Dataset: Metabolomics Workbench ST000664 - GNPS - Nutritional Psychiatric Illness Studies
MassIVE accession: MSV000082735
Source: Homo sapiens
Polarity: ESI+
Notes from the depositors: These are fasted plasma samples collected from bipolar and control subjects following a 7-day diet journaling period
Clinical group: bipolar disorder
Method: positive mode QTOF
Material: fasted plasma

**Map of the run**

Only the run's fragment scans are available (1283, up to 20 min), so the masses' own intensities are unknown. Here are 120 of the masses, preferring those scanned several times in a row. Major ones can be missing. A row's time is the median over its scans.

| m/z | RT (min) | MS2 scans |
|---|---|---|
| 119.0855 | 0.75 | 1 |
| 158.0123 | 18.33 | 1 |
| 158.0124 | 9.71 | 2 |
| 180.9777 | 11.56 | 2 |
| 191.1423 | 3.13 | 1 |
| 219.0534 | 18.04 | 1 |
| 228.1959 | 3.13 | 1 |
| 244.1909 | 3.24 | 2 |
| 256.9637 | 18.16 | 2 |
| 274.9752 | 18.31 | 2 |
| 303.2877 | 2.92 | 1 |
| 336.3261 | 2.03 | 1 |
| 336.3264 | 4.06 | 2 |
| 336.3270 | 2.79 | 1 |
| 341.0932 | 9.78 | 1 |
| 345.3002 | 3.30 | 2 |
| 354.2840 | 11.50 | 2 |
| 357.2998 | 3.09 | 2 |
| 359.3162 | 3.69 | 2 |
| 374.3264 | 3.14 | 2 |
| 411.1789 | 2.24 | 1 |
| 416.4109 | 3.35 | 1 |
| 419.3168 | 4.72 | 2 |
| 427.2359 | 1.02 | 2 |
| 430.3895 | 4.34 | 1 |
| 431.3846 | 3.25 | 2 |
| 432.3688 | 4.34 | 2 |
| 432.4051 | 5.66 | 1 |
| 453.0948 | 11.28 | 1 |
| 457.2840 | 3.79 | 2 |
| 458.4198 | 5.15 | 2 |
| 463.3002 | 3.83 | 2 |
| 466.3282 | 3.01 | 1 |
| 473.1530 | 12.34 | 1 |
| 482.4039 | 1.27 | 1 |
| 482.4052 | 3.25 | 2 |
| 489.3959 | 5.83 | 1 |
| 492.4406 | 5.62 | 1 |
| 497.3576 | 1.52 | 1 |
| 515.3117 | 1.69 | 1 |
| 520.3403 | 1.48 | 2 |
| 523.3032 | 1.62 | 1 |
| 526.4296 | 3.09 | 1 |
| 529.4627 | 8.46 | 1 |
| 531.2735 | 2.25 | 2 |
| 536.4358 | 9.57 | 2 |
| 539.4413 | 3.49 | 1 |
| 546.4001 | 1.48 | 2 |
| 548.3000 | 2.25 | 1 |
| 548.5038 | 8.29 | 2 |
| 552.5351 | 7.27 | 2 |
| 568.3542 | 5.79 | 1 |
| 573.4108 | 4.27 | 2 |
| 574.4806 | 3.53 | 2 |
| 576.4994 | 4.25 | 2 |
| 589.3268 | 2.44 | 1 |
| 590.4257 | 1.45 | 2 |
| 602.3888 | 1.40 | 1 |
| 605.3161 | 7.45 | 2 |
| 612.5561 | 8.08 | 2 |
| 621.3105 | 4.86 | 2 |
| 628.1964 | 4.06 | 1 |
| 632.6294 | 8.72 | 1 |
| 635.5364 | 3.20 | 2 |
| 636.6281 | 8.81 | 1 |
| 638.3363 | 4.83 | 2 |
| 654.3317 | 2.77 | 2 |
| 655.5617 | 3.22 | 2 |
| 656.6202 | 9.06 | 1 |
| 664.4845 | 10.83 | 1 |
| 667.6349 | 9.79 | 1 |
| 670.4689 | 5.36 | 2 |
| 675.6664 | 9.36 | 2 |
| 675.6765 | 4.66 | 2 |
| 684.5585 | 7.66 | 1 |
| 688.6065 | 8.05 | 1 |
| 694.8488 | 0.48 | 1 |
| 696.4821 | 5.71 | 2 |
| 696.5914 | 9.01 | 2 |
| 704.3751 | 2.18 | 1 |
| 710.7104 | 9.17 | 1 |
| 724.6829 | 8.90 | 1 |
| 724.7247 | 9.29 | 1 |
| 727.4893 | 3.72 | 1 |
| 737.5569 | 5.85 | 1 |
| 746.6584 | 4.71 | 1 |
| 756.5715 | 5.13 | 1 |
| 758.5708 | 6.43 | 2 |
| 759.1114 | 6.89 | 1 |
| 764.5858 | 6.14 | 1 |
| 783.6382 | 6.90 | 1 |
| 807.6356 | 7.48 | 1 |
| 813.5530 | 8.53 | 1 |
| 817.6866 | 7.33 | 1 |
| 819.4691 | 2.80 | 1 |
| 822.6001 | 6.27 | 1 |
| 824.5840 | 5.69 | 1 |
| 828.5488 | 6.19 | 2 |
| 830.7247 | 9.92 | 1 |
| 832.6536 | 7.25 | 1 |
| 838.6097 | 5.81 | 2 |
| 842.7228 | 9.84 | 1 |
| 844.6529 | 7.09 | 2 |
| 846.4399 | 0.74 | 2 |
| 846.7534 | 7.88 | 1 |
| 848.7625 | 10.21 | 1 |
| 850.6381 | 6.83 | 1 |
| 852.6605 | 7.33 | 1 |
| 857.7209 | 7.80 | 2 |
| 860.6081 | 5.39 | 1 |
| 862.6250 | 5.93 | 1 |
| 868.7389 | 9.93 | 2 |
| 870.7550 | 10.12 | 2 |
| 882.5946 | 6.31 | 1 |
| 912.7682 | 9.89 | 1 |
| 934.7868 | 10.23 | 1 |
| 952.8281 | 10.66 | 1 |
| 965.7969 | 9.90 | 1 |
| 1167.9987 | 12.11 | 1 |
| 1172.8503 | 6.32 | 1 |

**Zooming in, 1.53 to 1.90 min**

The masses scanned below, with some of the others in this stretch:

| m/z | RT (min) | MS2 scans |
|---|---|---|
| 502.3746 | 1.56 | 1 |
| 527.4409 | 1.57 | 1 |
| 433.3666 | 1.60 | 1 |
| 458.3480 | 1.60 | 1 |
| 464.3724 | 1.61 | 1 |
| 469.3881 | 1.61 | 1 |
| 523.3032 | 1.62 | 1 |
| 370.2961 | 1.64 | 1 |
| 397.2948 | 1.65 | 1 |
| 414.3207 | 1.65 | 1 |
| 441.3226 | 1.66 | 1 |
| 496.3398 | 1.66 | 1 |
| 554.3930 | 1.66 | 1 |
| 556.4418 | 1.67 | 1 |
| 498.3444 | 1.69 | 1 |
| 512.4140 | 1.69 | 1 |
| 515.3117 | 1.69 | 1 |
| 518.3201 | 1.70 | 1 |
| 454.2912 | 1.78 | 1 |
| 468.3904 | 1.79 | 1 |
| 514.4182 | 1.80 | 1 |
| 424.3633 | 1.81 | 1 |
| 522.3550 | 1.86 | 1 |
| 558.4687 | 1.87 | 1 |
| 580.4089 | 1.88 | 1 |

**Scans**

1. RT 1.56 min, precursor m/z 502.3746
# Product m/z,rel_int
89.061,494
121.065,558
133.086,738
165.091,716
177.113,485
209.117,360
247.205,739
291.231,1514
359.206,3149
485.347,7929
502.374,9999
Ion C27H52NO7+, likely [M+NH4]+ of C27H48O7; structure open. Class: Benzene and substituted derivatives.
Chance of each structure for C27H48O7 [M+NH4]+:
  CCCCCCC(C)(C)c1ccc(OCCOCCOCCOCCOCCOCCO)cc1 13%
  CCCCCCCCCc1ccc(OCCOCCOCCOCCOCCOCCO)cc1 12%
  other 75%
Peaks:
  121.065: C8H9O+
  165.091: C10H13O2+
  209.117: C12H17O3+
  247.205: C17H27O+
  359.206: C18H31O7+ (C9H21N lost)
  485.347: C27H49O7+ (NH3 lost)
  502.374: precursor

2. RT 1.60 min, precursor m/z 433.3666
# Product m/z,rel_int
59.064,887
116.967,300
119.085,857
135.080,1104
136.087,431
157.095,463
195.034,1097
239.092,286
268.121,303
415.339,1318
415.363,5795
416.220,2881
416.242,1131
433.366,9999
Tentative composition C28H49O3+. Another ion of the same compound would help confirm this.

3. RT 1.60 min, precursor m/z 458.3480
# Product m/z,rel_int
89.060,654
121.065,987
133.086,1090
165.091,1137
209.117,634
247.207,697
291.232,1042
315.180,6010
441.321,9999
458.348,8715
Ion C25H48NO6+, likely [M+NH4]+ of C25H44O6; structure open. Class: Benzene and substituted derivatives.
Chance of each structure for C25H44O6 [M+NH4]+:
  CCCCCCC(C)(C)c1ccc(OCCOCCOCCOCCOCCO)cc1 50%
  CCCCCCCCCc1ccc(OCCOCCOCCOCCOCCO)cc1 6%
  CCC(C)CCC(CC)c1ccc(OCCOCCOCCOCCOCCO)cc1 4%
  CCCCCC(C)(CC)c1ccc(OCCOCCOCCOCCOCCO)cc1 4%
  other 36%
Peaks:
  121.065: C8H9O+
  165.091: C10H13O2+
  209.117: C12H17O3+
  247.207: C17H27O+
  315.180: C16H27O6+ (C9H21N lost)
  441.321: C25H45O6+ (NH3 lost)
  458.348: precursor

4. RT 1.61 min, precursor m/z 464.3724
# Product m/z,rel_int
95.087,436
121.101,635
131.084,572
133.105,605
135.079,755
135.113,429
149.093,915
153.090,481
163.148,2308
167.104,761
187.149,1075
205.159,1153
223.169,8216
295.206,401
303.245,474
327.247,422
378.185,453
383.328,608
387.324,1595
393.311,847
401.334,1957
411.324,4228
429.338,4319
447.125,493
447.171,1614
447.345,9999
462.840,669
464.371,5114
Ion C28H50NO4+, likely [M+NH4]+ of C28H46O4; structure open.
Peaks:
  95.087: C7H11+
  121.101: C9H13+
  163.148: C12H19+
  187.149: C14H19+
  205.159: C14H21O+
  223.169: C14H23O2+
  387.324: C26H43O2+ (C2H7NO2 lost)
  411.324: C28H43O2+ (2 H2O + NH3 lost)
  429.338: C28H45O3+ (H2O + NH3 lost)
  447.345: C28H47O4+ (NH3 lost)
  464.371: precursor

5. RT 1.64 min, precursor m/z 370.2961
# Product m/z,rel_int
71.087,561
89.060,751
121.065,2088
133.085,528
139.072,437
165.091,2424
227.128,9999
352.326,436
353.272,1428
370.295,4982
Ion C21H40NO4+, likely [M+NH4]+ of C21H36O4; structure open.
Chance of each structure for C21H36O4 [M+NH4]+:
  CCCCCCC(C)(C)c1ccc(OCCOCCOCCO)cc1 43%
  2-[2-[2-(4-nonylphenoxy)ethoxy]ethoxy]ethanol, CCCCCCCCCc1ccc(OCCOCCOCCO)cc1 3%
  other 54%
Peaks:
  71.087: C5H11+
  121.065: C8H9O+
  165.091: C10H13O2+
  227.128: C12H19O4+ (C9H21N lost)
  353.272: C21H37O4+ (NH3 lost)
  370.295: precursor

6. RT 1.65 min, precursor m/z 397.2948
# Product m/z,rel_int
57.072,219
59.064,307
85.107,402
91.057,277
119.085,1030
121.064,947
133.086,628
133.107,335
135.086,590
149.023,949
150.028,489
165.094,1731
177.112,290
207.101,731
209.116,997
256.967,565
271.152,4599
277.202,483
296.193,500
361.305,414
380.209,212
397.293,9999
Ion formula C23H41O5+; adduct and structure open. Another ion of the same compound would help confirm this.

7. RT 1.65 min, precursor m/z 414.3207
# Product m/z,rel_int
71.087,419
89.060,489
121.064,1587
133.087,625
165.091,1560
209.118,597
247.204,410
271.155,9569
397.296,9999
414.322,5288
Ion formula C23H44NO5+; adduct and structure open.
Peaks:
  71.087: C5H11+
  121.064: C8H9O+
  165.091: C10H13O2+
  209.118: C12H17O3+
  271.155: C14H23O5+ (C9H21N lost)
  397.296: C23H41O5+ (NH3 lost)
  414.322: precursor

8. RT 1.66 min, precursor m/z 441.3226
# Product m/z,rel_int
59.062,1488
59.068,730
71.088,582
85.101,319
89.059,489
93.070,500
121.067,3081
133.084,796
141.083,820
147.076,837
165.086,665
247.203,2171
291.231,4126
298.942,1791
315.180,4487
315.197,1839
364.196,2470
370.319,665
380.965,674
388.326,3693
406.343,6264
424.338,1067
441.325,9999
Comes out with scan 3, and together they fit one molecule, C25H44O6, as [M+NH4]+ there and [M+H]+ here. The ion is then C25H45O6+.

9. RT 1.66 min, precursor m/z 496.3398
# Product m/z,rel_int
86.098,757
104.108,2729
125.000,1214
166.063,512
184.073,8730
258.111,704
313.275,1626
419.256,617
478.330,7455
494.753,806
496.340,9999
[M+H]+ of LPC 16:0, C24H50NO7P (rule-based lipid annotation).
Peaks:
  86.098: C5H12N+
  104.108: C5H14NO+
  125.000: C2H6O4P+
  166.063: C5H13NO3P+
  184.073: C5H15NO4P+
  258.111: C8H21NO6P+
  313.275: C19H37O3+ (C5H14NO4P lost)
  419.256: C21H40O6P+
  478.330: C24H49NO6P+ (H2O lost)
  496.340: precursor

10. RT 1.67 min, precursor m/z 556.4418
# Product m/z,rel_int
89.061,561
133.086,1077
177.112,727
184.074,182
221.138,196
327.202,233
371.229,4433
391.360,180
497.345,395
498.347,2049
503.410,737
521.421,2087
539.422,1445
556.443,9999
Tentatively Octaethylene glycol monododecyl ether, CCCCCCCCCCCCOCCOCCOCCOCCOCCOCCOCCOCCO or a related isomer (C28H58O9, [M+NH4]+).
Peaks:
  89.061: C4H9O2+
  133.086: C6H13O3+
  177.112: C8H17O4+
  221.138: C10H21O5+
  327.202: C14H31O8+
  371.229: C16H35O9+ (C12H27N lost)
  391.360: C26H47O2+
  556.443: precursor

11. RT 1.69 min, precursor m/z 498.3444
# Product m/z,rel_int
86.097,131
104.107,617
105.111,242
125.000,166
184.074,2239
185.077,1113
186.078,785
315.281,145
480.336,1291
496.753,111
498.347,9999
Mass differences fit H2O to 480.336. Low-mass fragments fit 104.107 C5H14NO+, 86.097 C5H12N+. Often a marker: 104.107 (choline); isomers are possible.

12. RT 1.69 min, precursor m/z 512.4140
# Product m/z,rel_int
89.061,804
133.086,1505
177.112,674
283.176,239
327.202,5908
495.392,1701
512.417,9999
Ion C26H58NO8+, likely [M+NH4]+ of C26H54O8; structure open. Class: Organooxygen compounds.
Chance of each structure for C26H54O8 [M+NH4]+:
  Dodecylheptaglycol, CCCCCCCCCCCCOCCOCCOCCOCCOCCOCCOCCO 18%
  CCCCCCCCCCC(C)OCCOCCOCCOCCOCCOCCOCCO (in silico) 7%
  CCCCCCCC(CCCC)OCCOCCOCCOCCOCCOCCOCCO 6%
  other 69%
Peaks:
  89.061: C4H9O2+
  133.086: C6H13O3+
  177.112: C8H17O4+
  283.176: C12H27O7+
  327.202: C14H31O8+ (C12H27N lost)
  495.392: C26H55O8+ (NH3 lost)
  512.417: precursor

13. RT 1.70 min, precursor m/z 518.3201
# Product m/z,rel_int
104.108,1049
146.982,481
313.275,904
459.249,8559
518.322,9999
Appears at about the same time as scan 9, and together they fit one molecule, C24H50NO7P, as [M+H]+ there and [M+Na]+ here. [M+Na]+ of LPC 16:0, C24H50NO7P; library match, given at the level the spectrum supports. (lysophosphatidylcholine).
Peaks:
  104.108: C5H14NO+
  146.982: C2H5NaO4P+
  313.275: C19H37O3+
  459.249: C21H41NaO7P+ (C3H9N lost)
  518.322: precursor

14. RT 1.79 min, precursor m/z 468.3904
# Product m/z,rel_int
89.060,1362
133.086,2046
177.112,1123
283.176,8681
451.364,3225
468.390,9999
Ion C24H54NO7+, likely [M+NH4]+ of C24H50O7; structure open. Class: Organooxygen compounds.
Chance of each structure for C24H50O7 [M+NH4]+:
  Hexaethylene glycol monododecyl ether, CCCCCCCCCCCCOCCOCCOCCOCCOCCOCCO 45%
  CCCCCCCCCCC(C)OCCOCCOCCOCCOCCOCCO (in silico) 4%
  CCCCCCCC(CCCC)OCCOCCOCCOCCOCCOCCO 3%
  other 48%
Peaks:
  283.176: C12H27O7+ (C12H27N lost)
  451.364: C24H51O7+ (NH3 lost)
  468.390: precursor

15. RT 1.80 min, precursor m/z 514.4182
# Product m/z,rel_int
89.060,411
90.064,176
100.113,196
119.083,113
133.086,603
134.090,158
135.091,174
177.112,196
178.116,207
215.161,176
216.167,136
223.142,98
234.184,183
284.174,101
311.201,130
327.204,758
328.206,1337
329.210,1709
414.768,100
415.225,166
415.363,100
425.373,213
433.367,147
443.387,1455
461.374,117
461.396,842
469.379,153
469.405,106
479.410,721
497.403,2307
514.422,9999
Low-mass fragments fit 100.113 C6H14N+, 89.060 C4H9O2+. Often a marker: 89.060 (polyethylene glycol unit); isomers are possible.

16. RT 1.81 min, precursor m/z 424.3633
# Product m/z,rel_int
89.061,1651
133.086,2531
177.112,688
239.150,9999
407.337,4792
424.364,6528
[M+NH4]+ of C22H46O6; probably Laureth-5, CCCCCCCCCCCCOCCOCCOCCOCCOCCO or a near isomer. Class: Organooxygen compounds.
Peaks:
  239.150: C10H23O6+ (C12H27N lost)
  407.337: C22H47O6+ (NH3 lost)
  424.364: precursor

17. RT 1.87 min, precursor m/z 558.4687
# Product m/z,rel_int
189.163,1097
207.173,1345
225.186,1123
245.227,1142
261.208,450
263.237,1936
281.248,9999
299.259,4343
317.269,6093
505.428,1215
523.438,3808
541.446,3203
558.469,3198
Tentative composition C32H64NO6+.
Peaks:
  207.173: C14H23O+
  225.186: C14H25O2+
  245.227: C18H29+
  261.208: C14H29O4+
  263.237: C18H31O+
  281.248: C18H33O2+
  299.259: C18H35O3+
  317.269: C18H37O4+
  505.428: C32H57O4+ (2 H2O + NH3 lost)
  523.438: C32H59O5+ (H2O + NH3 lost)
  541.446: C32H61O6+ (NH3 lost)
  558.469: precursor

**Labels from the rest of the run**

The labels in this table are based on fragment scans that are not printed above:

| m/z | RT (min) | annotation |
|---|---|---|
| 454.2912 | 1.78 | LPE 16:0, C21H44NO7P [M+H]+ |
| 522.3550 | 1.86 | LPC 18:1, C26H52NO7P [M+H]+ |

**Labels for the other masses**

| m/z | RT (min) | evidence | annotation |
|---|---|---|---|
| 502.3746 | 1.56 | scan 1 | probably C27H48O7 [M+NH4]+, in a PEG-type series, so probably a contaminant |
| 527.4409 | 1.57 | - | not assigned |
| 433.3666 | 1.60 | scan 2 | tentatively C28H49O3+ |
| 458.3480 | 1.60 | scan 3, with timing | probably [M+NH4]+ of the molecule that gives 441.3226 (C25H44O6) |
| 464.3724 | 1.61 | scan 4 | probably C28H46O4 [M+NH4]+ |
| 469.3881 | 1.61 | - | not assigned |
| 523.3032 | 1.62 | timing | probably [M+K]+ of the molecule that gives 502.3746 (C27H48O7), in a PEG-type series, so probably a contaminant |
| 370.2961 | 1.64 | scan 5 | probably C21H36O4 [M+NH4]+, in a PEG-type series, so probably a contaminant |
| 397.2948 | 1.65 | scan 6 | probably C23H41O5+ |
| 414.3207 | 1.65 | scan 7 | C23H44NO5+, in a PEG-type series, so probably a contaminant |
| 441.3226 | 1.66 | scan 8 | probably C25H44O6 [M+H]+ |
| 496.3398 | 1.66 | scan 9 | LPC 16:0, C24H50NO7P [M+H]+ |
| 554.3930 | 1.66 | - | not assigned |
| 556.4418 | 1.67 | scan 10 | tentatively Octaethylene glycol monododecyl ether or an isomer, C28H58O9 [M+NH4]+, usually a lab contaminant |
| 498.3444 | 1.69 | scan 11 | not assigned |
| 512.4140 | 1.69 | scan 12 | probably C26H54O8 [M+NH4]+, in a PEG-type series, so probably a contaminant |
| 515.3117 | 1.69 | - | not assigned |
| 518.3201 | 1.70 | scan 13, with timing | probably [M+Na]+ of the molecule that gives 496.3398 (LPC 16:0) |
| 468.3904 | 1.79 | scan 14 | probably C24H50O7 [M+NH4]+, in a PEG-type series, so probably a contaminant |
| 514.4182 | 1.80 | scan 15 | not assigned |
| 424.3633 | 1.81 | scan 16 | likely Laureth-5 or an isomer, C22H46O6 [M+NH4]+, usually a lab contaminant |
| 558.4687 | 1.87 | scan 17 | tentatively C32H64NO6+ |
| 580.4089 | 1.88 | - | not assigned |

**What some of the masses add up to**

- At 1.56 min, 2 masses probably come from one molecule, C27H48O7, in a PEG-type series, so probably a contaminant: 502.3746 [M+NH4]+ and 523.3032 [M+K]+.
- At 1.66 min, 2 masses probably come from one molecule, C25H44O6: 441.3226 [M+H]+ and 458.3480 [M+NH4]+.
- At 1.66 min, 2 masses probably come from one molecule, LPC 16:0 (C24H50NO7P): 496.3398 [M+H]+ and 518.3201 [M+Na]+.